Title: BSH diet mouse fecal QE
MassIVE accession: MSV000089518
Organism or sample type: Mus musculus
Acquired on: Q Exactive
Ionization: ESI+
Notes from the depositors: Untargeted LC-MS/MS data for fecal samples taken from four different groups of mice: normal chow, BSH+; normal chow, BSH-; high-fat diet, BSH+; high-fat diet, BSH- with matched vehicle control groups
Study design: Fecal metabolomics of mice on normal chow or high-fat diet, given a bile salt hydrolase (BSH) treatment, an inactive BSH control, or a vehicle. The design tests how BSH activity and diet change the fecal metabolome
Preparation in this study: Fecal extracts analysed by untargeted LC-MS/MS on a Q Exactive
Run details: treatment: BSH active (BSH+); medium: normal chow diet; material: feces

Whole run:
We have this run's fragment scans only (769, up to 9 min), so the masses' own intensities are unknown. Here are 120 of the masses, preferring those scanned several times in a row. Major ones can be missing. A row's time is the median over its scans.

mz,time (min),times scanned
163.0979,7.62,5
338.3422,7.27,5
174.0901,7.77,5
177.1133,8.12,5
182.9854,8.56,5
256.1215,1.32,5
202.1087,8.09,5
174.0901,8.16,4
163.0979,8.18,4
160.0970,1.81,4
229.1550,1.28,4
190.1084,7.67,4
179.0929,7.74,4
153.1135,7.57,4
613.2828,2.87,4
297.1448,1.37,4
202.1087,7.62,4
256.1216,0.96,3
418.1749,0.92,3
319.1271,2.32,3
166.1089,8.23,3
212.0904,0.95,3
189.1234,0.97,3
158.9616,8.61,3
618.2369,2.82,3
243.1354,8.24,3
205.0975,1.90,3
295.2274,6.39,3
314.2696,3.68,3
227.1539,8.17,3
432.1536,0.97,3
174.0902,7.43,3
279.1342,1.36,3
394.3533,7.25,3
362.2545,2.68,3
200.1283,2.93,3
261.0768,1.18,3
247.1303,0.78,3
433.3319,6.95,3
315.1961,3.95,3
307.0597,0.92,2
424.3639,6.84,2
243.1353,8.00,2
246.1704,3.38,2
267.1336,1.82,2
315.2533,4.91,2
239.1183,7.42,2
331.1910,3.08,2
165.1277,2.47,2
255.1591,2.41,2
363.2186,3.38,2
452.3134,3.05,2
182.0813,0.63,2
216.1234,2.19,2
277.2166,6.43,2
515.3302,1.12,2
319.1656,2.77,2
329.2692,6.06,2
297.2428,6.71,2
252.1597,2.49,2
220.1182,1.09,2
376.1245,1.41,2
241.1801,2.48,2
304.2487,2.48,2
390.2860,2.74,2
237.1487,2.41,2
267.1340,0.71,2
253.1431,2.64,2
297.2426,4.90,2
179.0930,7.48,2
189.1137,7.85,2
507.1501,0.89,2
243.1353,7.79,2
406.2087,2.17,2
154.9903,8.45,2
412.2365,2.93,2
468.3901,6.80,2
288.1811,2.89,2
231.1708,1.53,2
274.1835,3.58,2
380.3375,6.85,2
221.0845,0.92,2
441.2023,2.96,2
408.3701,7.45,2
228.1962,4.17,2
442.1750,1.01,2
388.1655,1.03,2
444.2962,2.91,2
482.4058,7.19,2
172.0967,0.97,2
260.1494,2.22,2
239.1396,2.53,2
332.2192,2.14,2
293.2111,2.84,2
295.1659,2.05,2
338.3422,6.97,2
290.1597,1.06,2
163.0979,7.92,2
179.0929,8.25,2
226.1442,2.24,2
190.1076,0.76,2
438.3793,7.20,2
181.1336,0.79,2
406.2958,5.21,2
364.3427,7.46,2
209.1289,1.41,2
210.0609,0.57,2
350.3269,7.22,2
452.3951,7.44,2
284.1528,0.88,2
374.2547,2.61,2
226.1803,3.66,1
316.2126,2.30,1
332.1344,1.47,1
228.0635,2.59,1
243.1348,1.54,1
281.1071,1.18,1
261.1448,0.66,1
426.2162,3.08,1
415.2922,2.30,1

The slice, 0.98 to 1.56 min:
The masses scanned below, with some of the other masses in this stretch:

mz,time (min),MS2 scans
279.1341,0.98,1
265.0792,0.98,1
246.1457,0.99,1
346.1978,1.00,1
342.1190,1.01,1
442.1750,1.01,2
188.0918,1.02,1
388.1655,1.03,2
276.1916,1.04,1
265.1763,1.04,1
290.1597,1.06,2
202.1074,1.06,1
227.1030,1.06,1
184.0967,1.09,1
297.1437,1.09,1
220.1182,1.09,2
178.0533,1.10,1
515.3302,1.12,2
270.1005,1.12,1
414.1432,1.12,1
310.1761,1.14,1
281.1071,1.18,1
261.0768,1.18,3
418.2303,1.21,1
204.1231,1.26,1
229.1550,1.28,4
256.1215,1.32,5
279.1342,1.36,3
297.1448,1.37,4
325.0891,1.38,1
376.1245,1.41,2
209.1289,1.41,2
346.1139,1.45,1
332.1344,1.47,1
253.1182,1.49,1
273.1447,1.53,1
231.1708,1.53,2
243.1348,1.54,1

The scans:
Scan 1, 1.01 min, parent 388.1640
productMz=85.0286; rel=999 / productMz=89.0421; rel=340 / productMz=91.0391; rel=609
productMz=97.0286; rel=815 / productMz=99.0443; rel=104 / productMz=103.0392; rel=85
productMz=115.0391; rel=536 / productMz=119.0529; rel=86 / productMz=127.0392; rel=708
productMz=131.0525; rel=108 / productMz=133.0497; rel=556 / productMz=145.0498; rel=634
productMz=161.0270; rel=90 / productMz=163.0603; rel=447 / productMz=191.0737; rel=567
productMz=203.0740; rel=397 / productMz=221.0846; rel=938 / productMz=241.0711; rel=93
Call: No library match. Ranked ion formulas (unconfirmed): C14H30NO9S+ 0.86. If C14H30NO9S+: assigned ions: 241.0711 C11H13O6+, 221.0846 C9H17O4S+, 203.0740 C9H15O3S+, 191.0737 C8H15O3S+, 163.0603 C6H11O5+, 161.0270 C6H9O3S+, 145.0498 C6H9O4+, 133.0497 C5H9O4+, 131.0525 C6H11OS+, 127.0392 C6H7O3+, 119.0529 C5H11OS+, 115.0391 C5H7O3+, 103.0392 C4H7O3+, 99.0443 C5H7O2+, 97.0286 C5H5O2+, 91.0391 C3H7O3+, 89.0421 C4H9S+, 85.0286 C4H5O2+.

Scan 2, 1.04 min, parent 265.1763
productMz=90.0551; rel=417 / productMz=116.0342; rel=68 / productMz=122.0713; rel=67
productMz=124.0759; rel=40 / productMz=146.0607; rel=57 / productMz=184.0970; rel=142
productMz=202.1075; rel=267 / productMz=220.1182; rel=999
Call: Likely formula C11H21NO5 ([M+NH4]+, ion C11H25N2O5+). Estimated probability 0.84. Class: Carboxylic acids and derivatives.
Chance of each structure for C11H21NO5 [M+NH4]+: CCOC(=O)CCNC(=O)C(O)C(C)(C)CO, p=18%; CCOCC(C)(C)C(O)C(=O)NCCC(=O)O, p=4%; something else, p=78%
Assigned peaks: 220.1182: C9H18NO5+; 202.1075: C9H16NO4+; 184.0970: C9H14NO3+; 124.0759: C7H10NO+; 116.0342: C4H6NO3+; 90.0551: C3H8NO2+

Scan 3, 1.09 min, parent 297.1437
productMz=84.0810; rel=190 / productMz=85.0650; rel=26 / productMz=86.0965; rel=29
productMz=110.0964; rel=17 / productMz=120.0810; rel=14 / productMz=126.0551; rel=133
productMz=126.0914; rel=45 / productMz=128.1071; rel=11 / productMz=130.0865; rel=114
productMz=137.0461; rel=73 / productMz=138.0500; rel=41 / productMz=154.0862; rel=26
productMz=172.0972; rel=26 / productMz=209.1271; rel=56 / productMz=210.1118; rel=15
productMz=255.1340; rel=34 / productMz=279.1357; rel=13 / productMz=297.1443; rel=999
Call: Likely formula C14H20N2O5 ([M+H]+, ion C14H21N2O5+). Estimated probability 0.93. Class: Carboxylic acids and derivatives.
Chance of each structure: CC(=O)NC(CCCCn1ccc(=O)c(O)c1C)C(=O)O as [M+H]+ (in silico), p=7%; CC(=O)NC(CCCC[n+]1cc(O)cc(CO)c1)C(=O)O as [M]+, p=6%; CC(=O)NC(CCCCn1cc(O)c(=O)cc1C)C(=O)O as [M+H]+ (in silico), p=5%; something else, p=82%
Assigned peaks: 297.1443: C14H21N2O5+ (precursor); 255.1340: C12H19N2O4+; 210.1118: C11H16NO3+; 172.0972: C8H14NO3+; 154.0862: C8H12NO2+; 130.0865: C6H12NO2+; 128.1071: C7H14NO+; 126.0914: C7H12NO+; 126.0551: C6H8NO2+; 120.0810: C8H10N+; 110.0964: C7H12N+; 86.0965: C5H12N+; 85.0650: C5H9O+; 84.0810: C5H10N+

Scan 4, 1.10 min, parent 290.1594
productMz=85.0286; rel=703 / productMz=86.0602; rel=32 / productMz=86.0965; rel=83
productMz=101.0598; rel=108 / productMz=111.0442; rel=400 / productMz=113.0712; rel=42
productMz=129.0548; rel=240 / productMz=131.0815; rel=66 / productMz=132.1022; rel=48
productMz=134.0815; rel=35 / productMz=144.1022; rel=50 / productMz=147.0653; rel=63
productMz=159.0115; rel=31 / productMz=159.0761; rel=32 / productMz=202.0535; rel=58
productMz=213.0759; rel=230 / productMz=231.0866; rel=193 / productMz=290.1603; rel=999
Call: [M+H]+ of CAR 6:1;O2, C13H23NO6 (rule-based lipid annotation).
Assigned peaks: 290.1603: C13H24NO6+ (precursor); 231.0866: C10H15O6+; 213.0759: C10H13O5+; 147.0653: C6H11O4+; 144.1022: C7H14NO2+; 134.0815: C5H12NO3+; 132.1022: C6H14NO2+; 129.0548: C6H9O3+; 111.0442: C6H7O2+; 101.0598: C5H9O2+; 86.0965: C5H12N+; 86.0602: C4H8NO+; 85.0286: C4H5O2+

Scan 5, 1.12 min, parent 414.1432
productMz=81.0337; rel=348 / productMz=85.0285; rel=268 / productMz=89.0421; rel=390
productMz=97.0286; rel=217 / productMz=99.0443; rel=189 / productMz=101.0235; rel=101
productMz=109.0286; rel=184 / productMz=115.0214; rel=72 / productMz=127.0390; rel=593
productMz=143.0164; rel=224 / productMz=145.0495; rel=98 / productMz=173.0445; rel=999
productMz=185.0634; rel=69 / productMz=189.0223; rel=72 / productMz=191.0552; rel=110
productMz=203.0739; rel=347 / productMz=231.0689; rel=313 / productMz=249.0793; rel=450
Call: Tentative composition C15H28NO10S+. Estimated probability 0.58.
Chance of each structure: C#CCSC1OC(CO)C(OC2OC(CO)C(O)C(O)C2O)C(O)C1O as [M+NH4]+, p=14%; COC1OC(CO)C(O)C(OC2OC(CS)C(O)C(O)C2NC(C)=O)C1O as [M+H]+, p=7%; C#CCSC1OC(CO)C(O)C(O)C1OC1OC(CO)C(O)C(O)C1O as [M+NH4]+, p=6%; something else, p=73%
Assigned peaks: 249.0793: C10H17O5S+; 231.0689: C10H15O4S+; 203.0739: C9H15O3S+; 191.0552: C7H11O6+; 189.0223: C7H9O4S+; 185.0634: C9H13O2S+; 173.0445: C7H9O5+; 145.0495: C6H9O4+; 143.0164: C6H7O2S+; 127.0390: C6H7O3+; 115.0214: C5H7OS+; 109.0286: C6H5O2+; 101.0235: C4H5O3+; 99.0443: C5H7O2+; 97.0286: C5H5O2+; 89.0421: C4H9S+; 85.0285: C4H5O2+; 81.0337: C5H5O+

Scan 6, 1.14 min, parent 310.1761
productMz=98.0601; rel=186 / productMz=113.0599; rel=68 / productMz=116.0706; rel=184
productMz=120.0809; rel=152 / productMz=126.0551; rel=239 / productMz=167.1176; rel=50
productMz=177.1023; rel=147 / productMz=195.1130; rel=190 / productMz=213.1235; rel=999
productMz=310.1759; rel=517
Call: Likely Pro-Pro-Pro, O=C(O)C1CCCN1C(=O)C1CCCN1C(=O)C1CCCN1 or a close isomer (C15H23N3O4, [M+H]+). Estimated probability 0.74.
Assigned peaks: 310.1759: C15H24N3O4+ (precursor); 213.1235: C10H17N2O3+; 195.1130: C10H15N2O2+; 177.1023: C10H13N2O+; 167.1176: C9H15N2O+; 126.0551: C6H8NO2+; 120.0809: C8H10N+; 116.0706: C5H10NO2+; 113.0599: C6H9O2+; 98.0601: C5H8NO+

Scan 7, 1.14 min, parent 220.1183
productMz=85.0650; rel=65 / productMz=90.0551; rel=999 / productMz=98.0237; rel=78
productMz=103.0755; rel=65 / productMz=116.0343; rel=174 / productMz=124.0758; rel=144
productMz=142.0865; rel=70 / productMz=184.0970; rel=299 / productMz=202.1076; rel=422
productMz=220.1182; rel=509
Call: C9H17NO5, seen as [M+H]+. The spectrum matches pantothenic acid, CC(C)(CO)C(O)C(=O)NCCC(=O)O (MSI level 2). Compound class: Organic oxygen compounds / Organooxygen compounds.
Assigned peaks: 220.1182: C9H18NO5+ (precursor); 202.1076: C9H16NO4+; 184.0970: C9H14NO3+; 142.0865: C7H12NO2+; 124.0758: C7H10NO+; 116.0343: C4H6NO3+ (piece *C(=O)NCCC(=O)O); 103.0755: C5H11O2+ (piece *C(O)C(C)(C)CO); 98.0237: C4H4NO2+; 90.0551: C3H8NO2+; 85.0650: C5H9O+

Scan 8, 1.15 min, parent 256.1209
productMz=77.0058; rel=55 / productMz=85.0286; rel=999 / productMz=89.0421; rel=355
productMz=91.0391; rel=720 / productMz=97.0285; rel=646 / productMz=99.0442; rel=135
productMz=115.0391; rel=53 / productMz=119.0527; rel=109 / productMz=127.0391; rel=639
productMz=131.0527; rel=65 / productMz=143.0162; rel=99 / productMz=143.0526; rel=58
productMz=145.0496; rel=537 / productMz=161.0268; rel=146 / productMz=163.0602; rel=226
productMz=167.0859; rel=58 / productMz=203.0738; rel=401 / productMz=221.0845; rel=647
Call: Tentatively IPTG, CC(C)SC1OC(CO)C(O)C(O)C1O (C9H18O5S, [M+NH4]+). Estimated probability 0.59. Class: Organooxygen compounds.
Chance of each structure for C9H18O5S [M+NH4]+: IPTG, CC(C)SC1OC(CO)C(O)C(O)C1O, p=59%; 2-(hydroxymethyl)-6-propylsulfanyloxane-3,4,5-triol, CCCSC1OC(CO)C(O)C(O)C1O, p=11%; CC(C)SC1OC(C(O)CO)C(O)C1O, p=4%; CCCSC1OC(C(O)CO)C(O)C1O, p=3%; something else, p=23%
Assigned peaks: 221.0845: C9H17O4S+; 203.0738: C9H15O3S+; 163.0602: C6H11O5+; 161.0268: C6H9O3S+; 145.0496: C6H9O4+; 143.0526: C7H11OS+; 143.0162: C6H7O2S+; 131.0527: C6H11OS+; 127.0391: C6H7O3+; 119.0527: C5H11OS+; 115.0391: C5H7O3+; 99.0442: C5H7O2+; 97.0285: C5H5O2+; 91.0391: C3H7O3+; 89.0421: C4H9S+; 85.0286: C4H5O2+; 77.0058: C2H5OS+

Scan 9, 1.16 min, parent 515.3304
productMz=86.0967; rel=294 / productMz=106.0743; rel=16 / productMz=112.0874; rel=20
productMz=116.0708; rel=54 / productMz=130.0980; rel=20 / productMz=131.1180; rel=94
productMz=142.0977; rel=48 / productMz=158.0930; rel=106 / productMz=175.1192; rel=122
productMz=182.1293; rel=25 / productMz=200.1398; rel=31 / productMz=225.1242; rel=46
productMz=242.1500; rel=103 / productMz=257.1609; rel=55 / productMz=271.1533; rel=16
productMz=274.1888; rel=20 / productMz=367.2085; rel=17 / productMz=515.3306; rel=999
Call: Likely formula C22H42N8O6 ([M+H]+, ion C22H43N8O6+). Estimated probability 0.98. Class: Polypeptides.
Chance of each structure for C22H42N8O6 [M+H]+: CC(C)CC(N)C(=O)NC(CCC(N)=O)C(=O)NC(C(=O)NC(CCCNC(=N)N)C(=O)O)C(C)C (in silico), p=8%; CCC(C)C(N)C(=O)NC(CCC(N)=O)C(=O)NC(C(=O)NC(CCCNC(=N)N)C(=O)O)C(C)C (in silico), p=3%; something else, p=89%
Assigned peaks: 515.3306: C22H43N8O6+ (precursor); 367.2085: C16H27N6O4+; 257.1609: C11H21N4O3+; 242.1500: C11H20N3O3+; 225.1242: C11H17N2O3+; 200.1398: C9H18N3O2+; 182.1293: C9H16N3O+; 175.1192: C6H15N4O2+; 158.0930: C6H12N3O2+; 142.0977: C6H12N3O+; 131.1180: C6H15N2O+; 130.0980: C5H12N3O+; 116.0708: C5H10NO2+; 112.0874: C5H10N3+; 86.0967: C5H12N+

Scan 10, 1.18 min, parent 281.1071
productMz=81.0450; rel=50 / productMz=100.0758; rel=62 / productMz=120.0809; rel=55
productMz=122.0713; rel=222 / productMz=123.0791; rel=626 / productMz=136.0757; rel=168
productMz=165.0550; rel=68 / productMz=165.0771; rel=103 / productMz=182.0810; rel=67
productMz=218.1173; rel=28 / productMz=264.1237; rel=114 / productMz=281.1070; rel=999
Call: Tentatively Cc1ncc(Cn2c(C)c(CCO)sc2=O)c(N)n1 (C12H16N4O2S, [M+H]+). Estimated probability 0.61.
Chance of each structure for C12H16N4O2S [M+H]+: Cc1ncc(Cn2c(C)c(CCO)sc2=O)c(N)n1, p=61%; something else, p=39%
Assigned peaks: 281.1070: C12H17N4O2S+ (precursor); 182.0810: C7H10N4O2+•; 165.0771: C7H9N4O+; 136.0757: C8H10NO+; 123.0791: C6H9N3+•; 122.0713: C6H8N3+; 120.0809: C8H10N+; 100.0758: C5H10NO+; 81.0450: C4H5N2+

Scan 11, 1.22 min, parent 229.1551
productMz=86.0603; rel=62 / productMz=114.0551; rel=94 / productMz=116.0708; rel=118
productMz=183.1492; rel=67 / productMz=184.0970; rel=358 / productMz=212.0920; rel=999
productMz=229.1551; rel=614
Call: Likely formula C11H20N2O3 ([M+H]+, ion C11H21N2O3+).

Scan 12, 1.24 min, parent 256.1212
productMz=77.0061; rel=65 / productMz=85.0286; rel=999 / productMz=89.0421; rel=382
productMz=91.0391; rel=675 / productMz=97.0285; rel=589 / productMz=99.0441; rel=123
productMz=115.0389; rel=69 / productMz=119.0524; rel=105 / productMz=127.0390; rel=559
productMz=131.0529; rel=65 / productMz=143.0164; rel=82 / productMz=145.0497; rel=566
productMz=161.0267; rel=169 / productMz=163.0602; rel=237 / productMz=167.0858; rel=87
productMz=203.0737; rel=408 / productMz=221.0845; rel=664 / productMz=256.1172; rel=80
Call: Tentatively IPTG, CC(C)SC1OC(CO)C(O)C(O)C1O (C9H18O5S, [M+NH4]+). Estimated probability 0.59. Class: Organooxygen compounds.
Chance of each structure for C9H18O5S [M+NH4]+: IPTG, CC(C)SC1OC(CO)C(O)C(O)C1O, p=59%; 2-(hydroxymethyl)-6-propylsulfanyloxane-3,4,5-triol, CCCSC1OC(CO)C(O)C(O)C1O, p=11%; CC(C)SC1OC(C(O)CO)C(O)C1O, p=4%; CCCSC1OC(C(O)CO)C(O)C1O, p=3%; something else, p=23%
Assigned peaks: 221.0845: C9H17O4S+; 203.0737: C9H15O3S+; 163.0602: C6H11O5+; 161.0267: C6H9O3S+; 145.0497: C6H9O4+; 143.0164: C6H7O2S+; 131.0529: C6H11OS+; 127.0390: C6H7O3+; 119.0524: C5H11OS+; 115.0389: C5H7O3+; 99.0441: C5H7O2+; 97.0285: C5H5O2+; 91.0391: C3H7O3+; 89.0421: C4H9S+; 85.0286: C4H5O2+; 77.0061: C2H5OS+

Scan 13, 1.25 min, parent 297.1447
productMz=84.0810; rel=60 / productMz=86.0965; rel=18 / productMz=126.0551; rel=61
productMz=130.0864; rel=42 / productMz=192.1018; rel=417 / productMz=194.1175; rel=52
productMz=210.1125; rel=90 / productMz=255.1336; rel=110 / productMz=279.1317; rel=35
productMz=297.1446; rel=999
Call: Likely formula C14H20N2O5 ([M+H]+, ion C14H21N2O5+). Estimated probability 0.98. Class: Carboxylic acids and derivatives.
Chance of each structure for C14H20N2O5 [M+H]+: CC(=O)NC(CCCCn1cc(O)c(=O)cc1C)C(=O)O (in silico), p=7%; CC(=O)NC(CCCCn1ccc(=O)c(O)c1C)C(=O)O (in silico), p=5%; CC(=O)NC(CCCCNCC(=O)c1ccco1)C(=O)O (in silico), p=4%; something else, p=84%
Assigned peaks: 297.1446: C14H21N2O5+ (precursor); 255.1336: C12H19N2O4+; 210.1125: C11H16NO3+; 194.1175: C11H16NO2+; 192.1018: C11H14NO2+; 130.0864: C6H12NO2+; 126.0551: C6H8NO2+; 86.0965: C5H12N+; 84.0810: C5H10N+

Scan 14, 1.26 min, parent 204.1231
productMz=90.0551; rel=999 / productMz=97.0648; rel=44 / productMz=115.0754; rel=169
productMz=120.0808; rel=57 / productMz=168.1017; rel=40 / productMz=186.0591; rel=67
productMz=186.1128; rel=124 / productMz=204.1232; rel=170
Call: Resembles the [M+H]+ spectrum of 3-hydroxybutyroyl alanine (CC(O)CC(=O)NC(C)C(=O)O, m/z 176.0917); the precursor differs by +C2H4. Formula C9H17NO4, [M+H]+. Treat the relationship as a lead only.
Assigned peaks: 204.1232: C9H18NO4+ (precursor); 186.1128: C9H16NO3+; 115.0754: C6H11O2+; 97.0648: C6H9O+; 90.0551: C3H8NO2+

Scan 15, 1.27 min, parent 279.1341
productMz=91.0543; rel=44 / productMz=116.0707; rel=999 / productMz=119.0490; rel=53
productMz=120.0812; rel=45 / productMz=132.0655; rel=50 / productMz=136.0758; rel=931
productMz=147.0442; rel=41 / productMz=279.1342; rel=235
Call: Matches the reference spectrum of tyrosyl-proline. Formula C14H18N2O4, ion [M+H]+, structure NC(Cc1ccc(O)cc1)C(=O)N1CCCC1C(=O)O.
Assigned peaks: 279.1342: C14H19N2O4+ (precursor); 147.0442: C9H7O2+; 136.0758: C8H10NO+ tyrosine immonium; 119.0490: C8H7O+; 116.0707: C5H10NO2+ (piece *N1CCCC1C(=O)O); 91.0543: C7H7+ benzyl/tropylium

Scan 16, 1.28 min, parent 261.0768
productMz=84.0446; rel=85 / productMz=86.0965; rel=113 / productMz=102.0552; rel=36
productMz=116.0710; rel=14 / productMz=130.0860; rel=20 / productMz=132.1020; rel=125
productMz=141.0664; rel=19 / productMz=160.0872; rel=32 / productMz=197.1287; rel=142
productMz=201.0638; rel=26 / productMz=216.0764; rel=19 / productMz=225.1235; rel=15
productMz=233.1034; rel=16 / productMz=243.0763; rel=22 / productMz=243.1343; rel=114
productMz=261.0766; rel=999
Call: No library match. No confident formula. By mass alone: 141.0664 C6H9N2O2+, 132.1020 C6H14NO2+, 116.0710 C5H10NO2+, 102.0552 C4H8NO2+, 86.0965 C5H12N+, 84.0446 C4H6NO+. Commonly read as 86.0965 (leucine or isoleucine immonium), 84.0446 (glutamate or glutamine fragment), though other structures fit.

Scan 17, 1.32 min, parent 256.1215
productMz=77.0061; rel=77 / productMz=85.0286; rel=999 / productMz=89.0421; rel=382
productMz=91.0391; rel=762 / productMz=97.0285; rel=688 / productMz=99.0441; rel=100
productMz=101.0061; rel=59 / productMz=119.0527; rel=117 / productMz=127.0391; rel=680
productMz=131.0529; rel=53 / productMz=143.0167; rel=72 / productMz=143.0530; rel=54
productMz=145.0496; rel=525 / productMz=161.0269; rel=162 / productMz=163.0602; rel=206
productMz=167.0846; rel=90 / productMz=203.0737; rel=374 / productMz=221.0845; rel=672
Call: Tentatively IPTG, CC(C)SC1OC(CO)C(O)C(O)C1O (C9H18O5S, [M+NH4]+). Estimated probability 0.59. Class: Organooxygen compounds.
Chance of each structure for C9H18O5S [M+NH4]+: IPTG, CC(C)SC1OC(CO)C(O)C(O)C1O, p=59%; 2-(hydroxymethyl)-6-propylsulfanyloxane-3,4,5-triol, CCCSC1OC(CO)C(O)C(O)C1O, p=11%; CC(C)SC1OC(C(O)CO)C(O)C1O, p=4%; CCCSC1OC(C(O)CO)C(O)C1O, p=3%; something else, p=23%
Assigned peaks: 221.0845: C9H17O4S+; 203.0737: C9H15O3S+; 163.0602: C6H11O5+; 161.0269: C6H9O3S+; 145.0496: C6H9O4+; 143.0530: C7H11OS+; 143.0167: C6H7O2S+; 131.0529: C6H11OS+; 127.0391: C6H7O3+; 119.0527: C5H11OS+; 101.0061: C4H5OS+; 99.0441: C5H7O2+; 97.0285: C5H5O2+; 91.0391: C3H7O3+; 89.0421: C4H9S+; 85.0286: C4H5O2+; 77.0061: C2H5OS+

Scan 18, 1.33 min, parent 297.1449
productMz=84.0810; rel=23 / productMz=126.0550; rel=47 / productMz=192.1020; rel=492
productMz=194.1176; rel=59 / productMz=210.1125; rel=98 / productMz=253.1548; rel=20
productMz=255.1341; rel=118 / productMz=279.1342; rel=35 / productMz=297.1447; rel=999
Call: Likely formula C14H20N2O5 ([M+H]+, ion C14H21N2O5+). Estimated probability 0.86. Class: Carboxylic acids and derivatives.
Chance of each structure for C14H20N2O5 [M+H]+: CC(=O)NC(CCCCn1cc(O)c(=O)cc1C)C(=O)O (in silico), p=10%; CC(=O)NC(CCCCn1ccc(=O)c(O)c1C)C(=O)O (in silico), p=5%; CC(=O)NC(CCCCNCC(=O)c1ccco1)C(=O)O (in silico), p=3%; something else, p=82%
Assigned peaks: 297.1447: C14H21N2O5+ (precursor); 279.1342: C14H19N2O4+; 255.1341: C12H19N2O4+; 253.1548: C13H21N2O3+; 210.1125: C11H16NO3+; 194.1176: C11H16NO2+; 192.1020: C11H14NO2+; 126.0550: C6H8NO2+; 84.0810: C5H10N+

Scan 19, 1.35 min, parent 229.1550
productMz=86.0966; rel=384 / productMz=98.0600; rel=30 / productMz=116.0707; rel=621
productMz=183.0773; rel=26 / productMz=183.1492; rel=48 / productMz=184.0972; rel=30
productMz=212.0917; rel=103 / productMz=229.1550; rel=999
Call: Likely formula C11H20N2O3 ([M+H]+, ion C11H21N2O3+). Estimated probability 0.98. Class: Carboxylic acids and derivatives.
Chance of each structure for C11H20N2O3 [M+H]+: H-Ile-Pro-OH, CCC(C)C(N)C(=O)N1CCCC1C(=O)O, p=17%; Leucylproline, CC(C)CC(N)C(=O)N1CCCC1C(=O)O, p=14%; something else, p=69%
Assigned peaks: 229.1550: C11H21N2O3+ (precursor); 184.0972: C9H14NO3+; 183.1492: C10H19N2O+; 116.0707: C5H10NO2+; 98.0600: C5H8NO+; 86.0966: C5H12N+

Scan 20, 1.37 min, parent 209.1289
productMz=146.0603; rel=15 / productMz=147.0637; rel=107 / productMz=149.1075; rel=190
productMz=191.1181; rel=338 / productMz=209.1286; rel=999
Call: Ion formula C11H17N2O2+; adduct and structure open. Estimated probability 1.00.
Assigned peaks: 209.1286: C11H17N2O2+ (precursor); 191.1181: C11H15N2O+; 149.1075: C9H13N2+; 146.0603: C9H8NO+

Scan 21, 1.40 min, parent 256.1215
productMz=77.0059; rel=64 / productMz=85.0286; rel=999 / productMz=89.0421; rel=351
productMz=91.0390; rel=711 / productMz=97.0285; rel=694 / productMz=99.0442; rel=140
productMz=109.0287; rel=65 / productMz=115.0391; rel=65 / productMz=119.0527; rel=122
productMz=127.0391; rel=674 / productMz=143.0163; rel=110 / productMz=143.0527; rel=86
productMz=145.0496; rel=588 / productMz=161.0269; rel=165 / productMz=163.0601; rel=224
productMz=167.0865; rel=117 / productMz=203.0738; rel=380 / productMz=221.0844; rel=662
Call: Tentatively IPTG, CC(C)SC1OC(CO)C(O)C(O)C1O (C9H18O5S, [M+NH4]+). Estimated probability 0.59. Class: Organooxygen compounds.
Chance of each structure for C9H18O5S [M+NH4]+: IPTG, CC(C)SC1OC(CO)C(O)C(O)C1O, p=59%; 2-(hydroxymethyl)-6-propylsulfanyloxane-3,4,5-triol, CCCSC1OC(CO)C(O)C(O)C1O, p=11%; CC(C)SC1OC(C(O)CO)C(O)C1O, p=4%; CCCSC1OC(C(O)CO)C(O)C1O, p=3%; something else, p=23%
Assigned peaks: 221.0844: C9H17O4S+; 203.0738: C9H15O3S+; 163.0601: C6H11O5+; 161.0269: C6H9O3S+; 145.0496: C6H9O4+; 143.0527: C7H11OS+; 143.0163: C6H7O2S+; 127.0391: C6H7O3+; 119.0527: C5H11OS+; 115.0391: C5H7O3+; 109.0287: C6H5O2+; 99.0442: C5H7O2+; 97.0285: C5H5O2+; 91.0390: C3H7O3+; 89.0421: C4H9S+; 85.0286: C4H5O2+; 77.0059: C2H5OS+

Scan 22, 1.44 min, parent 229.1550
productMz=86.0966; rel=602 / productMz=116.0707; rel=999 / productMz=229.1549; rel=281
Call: Likely formula C11H20N2O3 ([M+H]+, ion C11H21N2O3+). Estimated probability 0.99. Class: Carboxylic acids and derivatives.
Chance of each structure for C11H20N2O3 [M+H]+: H-Ile-Pro-OH, CCC(C)C(N)C(=O)N1CCCC1C(=O)O, p=29%; Leucylproline, CC(C)CC(N)C(=O)N1CCCC1C(=O)O, p=17%; something else, p=54%
Assigned peaks: 229.1549: C11H21N2O3+ (precursor); 116.0707: C5H10NO2+; 86.0966: C5H12N+

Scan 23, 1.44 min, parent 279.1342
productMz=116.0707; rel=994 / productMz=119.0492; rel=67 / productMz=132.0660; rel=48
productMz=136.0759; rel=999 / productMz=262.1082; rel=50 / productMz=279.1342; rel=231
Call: tyrosyl-proline, C14H18N2O4, [M+H]+, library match (level 2). SMILES NC(Cc1ccc(O)cc1)C(=O)N1CCCC1C(=O)O. Class: Organic acids and derivatives > Carboxylic acids and derivatives.
Assigned peaks: 279.1342: C14H19N2O4+ (precursor); 262.1082: C14H16NO4+; 136.0759: C8H10NO+ tyrosine immonium; 119.0492: C8H7O+; 116.0707: C5H10NO2+ (piece *N1CCCC1C(=O)O)

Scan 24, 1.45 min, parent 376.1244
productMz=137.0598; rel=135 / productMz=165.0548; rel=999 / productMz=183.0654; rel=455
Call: Likely formula C15H18O10 ([M+NH4]+, ion C15H22NO10+). Estimated probability 1.00. Class: Organooxygen compounds.
Chance of each structure for C15H18O10 [M+NH4]+: O=C(O)CCc1cc(O)cc(OC2OC(C(=O)O)C(O)C(O)C2O)c1, p=8%; O=C(CCc1cc(O)cc(O)c1)OC1OC(C(=O)O)C(O)C(O)C1O (in silico), p=3%; something else, p=89%
Assigned peaks: 183.0654: C9H11O4+; 165.0548: C9H9O3+; 137.0598: C8H9O2+

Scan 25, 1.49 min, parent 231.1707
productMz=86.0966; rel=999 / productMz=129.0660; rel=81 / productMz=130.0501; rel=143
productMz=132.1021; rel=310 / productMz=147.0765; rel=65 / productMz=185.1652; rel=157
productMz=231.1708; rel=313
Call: Likely formula C11H22N2O3 ([M+H]+, ion C11H23N2O3+). Estimated probability 0.96. Class: Carboxylic acids and derivatives.
Assigned peaks: 231.1708: C11H23N2O3+ (precursor); 185.1652: C10H21N2O+; 147.0765: C5H11N2O3+; 132.1021: C6H14NO2+; 130.0501: C5H8NO3+; 129.0660: C5H9N2O2+; 86.0966: C5H12N+

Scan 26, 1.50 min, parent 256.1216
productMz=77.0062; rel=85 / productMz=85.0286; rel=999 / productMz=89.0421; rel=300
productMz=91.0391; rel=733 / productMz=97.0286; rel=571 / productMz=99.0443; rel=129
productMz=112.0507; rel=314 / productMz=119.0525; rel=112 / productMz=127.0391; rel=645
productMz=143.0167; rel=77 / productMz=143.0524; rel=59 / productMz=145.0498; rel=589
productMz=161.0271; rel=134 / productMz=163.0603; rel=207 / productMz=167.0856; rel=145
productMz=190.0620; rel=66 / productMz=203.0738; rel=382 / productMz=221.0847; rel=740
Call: Tentatively IPTG, CC(C)SC1OC(CO)C(O)C(O)C1O (C9H18O5S, [M+NH4]+). Estimated probability 0.59. Class: Organooxygen compounds.
Chance of each structure for C9H18O5S [M+NH4]+: IPTG, CC(C)SC1OC(CO)C(O)C(O)C1O, p=59%; 2-(hydroxymethyl)-6-propylsulfanyloxane-3,4,5-triol, CCCSC1OC(CO)C(O)C(O)C1O, p=11%; CC(C)SC1OC(C(O)CO)C(O)C1O, p=4%; CCCSC1OC(C(O)CO)C(O)C1O, p=3%; something else, p=23%
Assigned peaks: 221.0847: C9H17O4S+; 203.0738: C9H15O3S+; 163.0603: C6H11O5+; 161.0271: C6H9O3S+; 145.0498: C6H9O4+; 143.0524: C7H11OS+; 143.0167: C6H7O2S+; 127.0391: C6H7O3+; 119.0525: C5H11OS+; 99.0443: C5H7O2+; 97.0286: C5H5O2+; 91.0391: C3H7O3+; 89.0421: C4H9S+; 85.0286: C4H5O2+; 77.0062: C2H5OS+

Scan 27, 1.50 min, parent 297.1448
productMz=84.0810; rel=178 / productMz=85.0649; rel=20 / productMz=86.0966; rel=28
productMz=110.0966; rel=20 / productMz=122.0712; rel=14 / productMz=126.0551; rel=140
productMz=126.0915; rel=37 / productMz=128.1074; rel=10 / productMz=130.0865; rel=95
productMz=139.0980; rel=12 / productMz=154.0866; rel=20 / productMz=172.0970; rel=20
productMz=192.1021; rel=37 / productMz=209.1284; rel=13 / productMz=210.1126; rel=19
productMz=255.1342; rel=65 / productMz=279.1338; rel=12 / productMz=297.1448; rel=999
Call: Likely formula C14H20N2O5 ([M+H]+, ion C14H21N2O5+). Estimated probability 0.91.
Chance of each structure: CC(=O)NC(CCCCn1cc(O)c(=O)cc1C)C(=O)O as [M+H]+ (in silico), p=7%; CC(=O)NC(CCCC[n+]1cc(O)cc(CO)c1)C(=O)O as [M]+, p=4%; CC(=O)NC(CCCCn1ccc(=O)c(O)c1C)C(=O)O as [M+H]+ (in silico), p=4%; something else, p=85%
Assigned peaks: 297.1448: C14H21N2O5+ (precursor); 279.1338: C14H19N2O4+; 255.1342: C12H19N2O4+; 210.1126: C11H16NO3+; 209.1284: C11H17N2O2+; 192.1021: C11H14NO2+; 172.0970: C8H14NO3+; 154.0866: C8H12NO2+; 130.0865: C6H12NO2+; 128.1074: C7H14NO+; 126.0915: C7H12NO+; 126.0551: C6H8NO2+; 110.0966: C7H12N+; 86.0966: C5H12N+; 85.0649: C5H9O+; 84.0810: C5H10N+

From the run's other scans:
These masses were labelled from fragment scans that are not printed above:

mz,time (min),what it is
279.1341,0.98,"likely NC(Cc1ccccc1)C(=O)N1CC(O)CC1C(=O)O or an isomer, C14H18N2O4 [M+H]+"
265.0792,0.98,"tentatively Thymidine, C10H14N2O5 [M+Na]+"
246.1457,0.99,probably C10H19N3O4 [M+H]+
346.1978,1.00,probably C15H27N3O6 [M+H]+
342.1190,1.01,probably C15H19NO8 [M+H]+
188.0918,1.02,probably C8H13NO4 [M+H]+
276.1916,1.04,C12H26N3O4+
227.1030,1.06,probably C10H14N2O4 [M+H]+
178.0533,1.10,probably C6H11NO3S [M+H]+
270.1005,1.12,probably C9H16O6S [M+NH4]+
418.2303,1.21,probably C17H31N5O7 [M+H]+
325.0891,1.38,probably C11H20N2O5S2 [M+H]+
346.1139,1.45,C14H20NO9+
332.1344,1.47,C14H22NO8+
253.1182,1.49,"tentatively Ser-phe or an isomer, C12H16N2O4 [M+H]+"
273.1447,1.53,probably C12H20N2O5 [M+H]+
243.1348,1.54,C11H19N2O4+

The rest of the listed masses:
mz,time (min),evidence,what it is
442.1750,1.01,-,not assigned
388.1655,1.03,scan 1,not assigned
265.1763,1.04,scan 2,probably C11H21NO5 [M+NH4]+
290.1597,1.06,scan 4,"CAR 6:1;O2, C13H23NO6 [M+H]+"
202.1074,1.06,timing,probably [M+H-H2O]+ of the molecule that gives 220.1182 (putatively pantothenic acid)
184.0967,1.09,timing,probably [M+H-2H2O]+ of the molecule that gives 220.1182 (putatively pantothenic acid)
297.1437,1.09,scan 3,probably C14H20N2O5 [M+H]+
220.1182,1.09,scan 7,"putatively pantothenic acid, C9H17NO5 [M+H]+"
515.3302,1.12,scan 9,probably C22H42N8O6 [M+H]+
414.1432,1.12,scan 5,tentatively C15H28NO10S+
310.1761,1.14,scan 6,"likely Pro-Pro-Pro or an isomer, C15H23N3O4 [M+H]+"
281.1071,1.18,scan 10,"tentatively Cc1ncc(Cn2c(C)c(CCO)sc2=O)c(N)n1, C12H16N4O2S [M+H]+"
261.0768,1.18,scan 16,not assigned
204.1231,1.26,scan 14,probably C9H17NO4 [M+H]+
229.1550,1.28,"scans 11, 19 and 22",probably C11H20N2O3 [M+H]+
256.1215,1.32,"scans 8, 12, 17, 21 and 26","tentatively IPTG, C9H18O5S [M+NH4]+, usually a lab contaminant"
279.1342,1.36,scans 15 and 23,"putatively tyrosyl-proline, C14H18N2O4 [M+H]+"
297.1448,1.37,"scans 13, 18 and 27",probably C14H20N2O5 [M+H]+
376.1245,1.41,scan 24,probably C15H18O10 [M+NH4]+
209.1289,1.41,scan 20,C11H17N2O2+
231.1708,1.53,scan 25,probably C11H22N2O3 [M+H]+

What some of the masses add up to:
- At 1.09 min, 3 masses probably come from one molecule, putatively pantothenic acid (C9H17NO5): 220.1182 [M+H]+, 202.1074 [M+H-H2O]+ and 184.0967 [M+H-2H2O]+.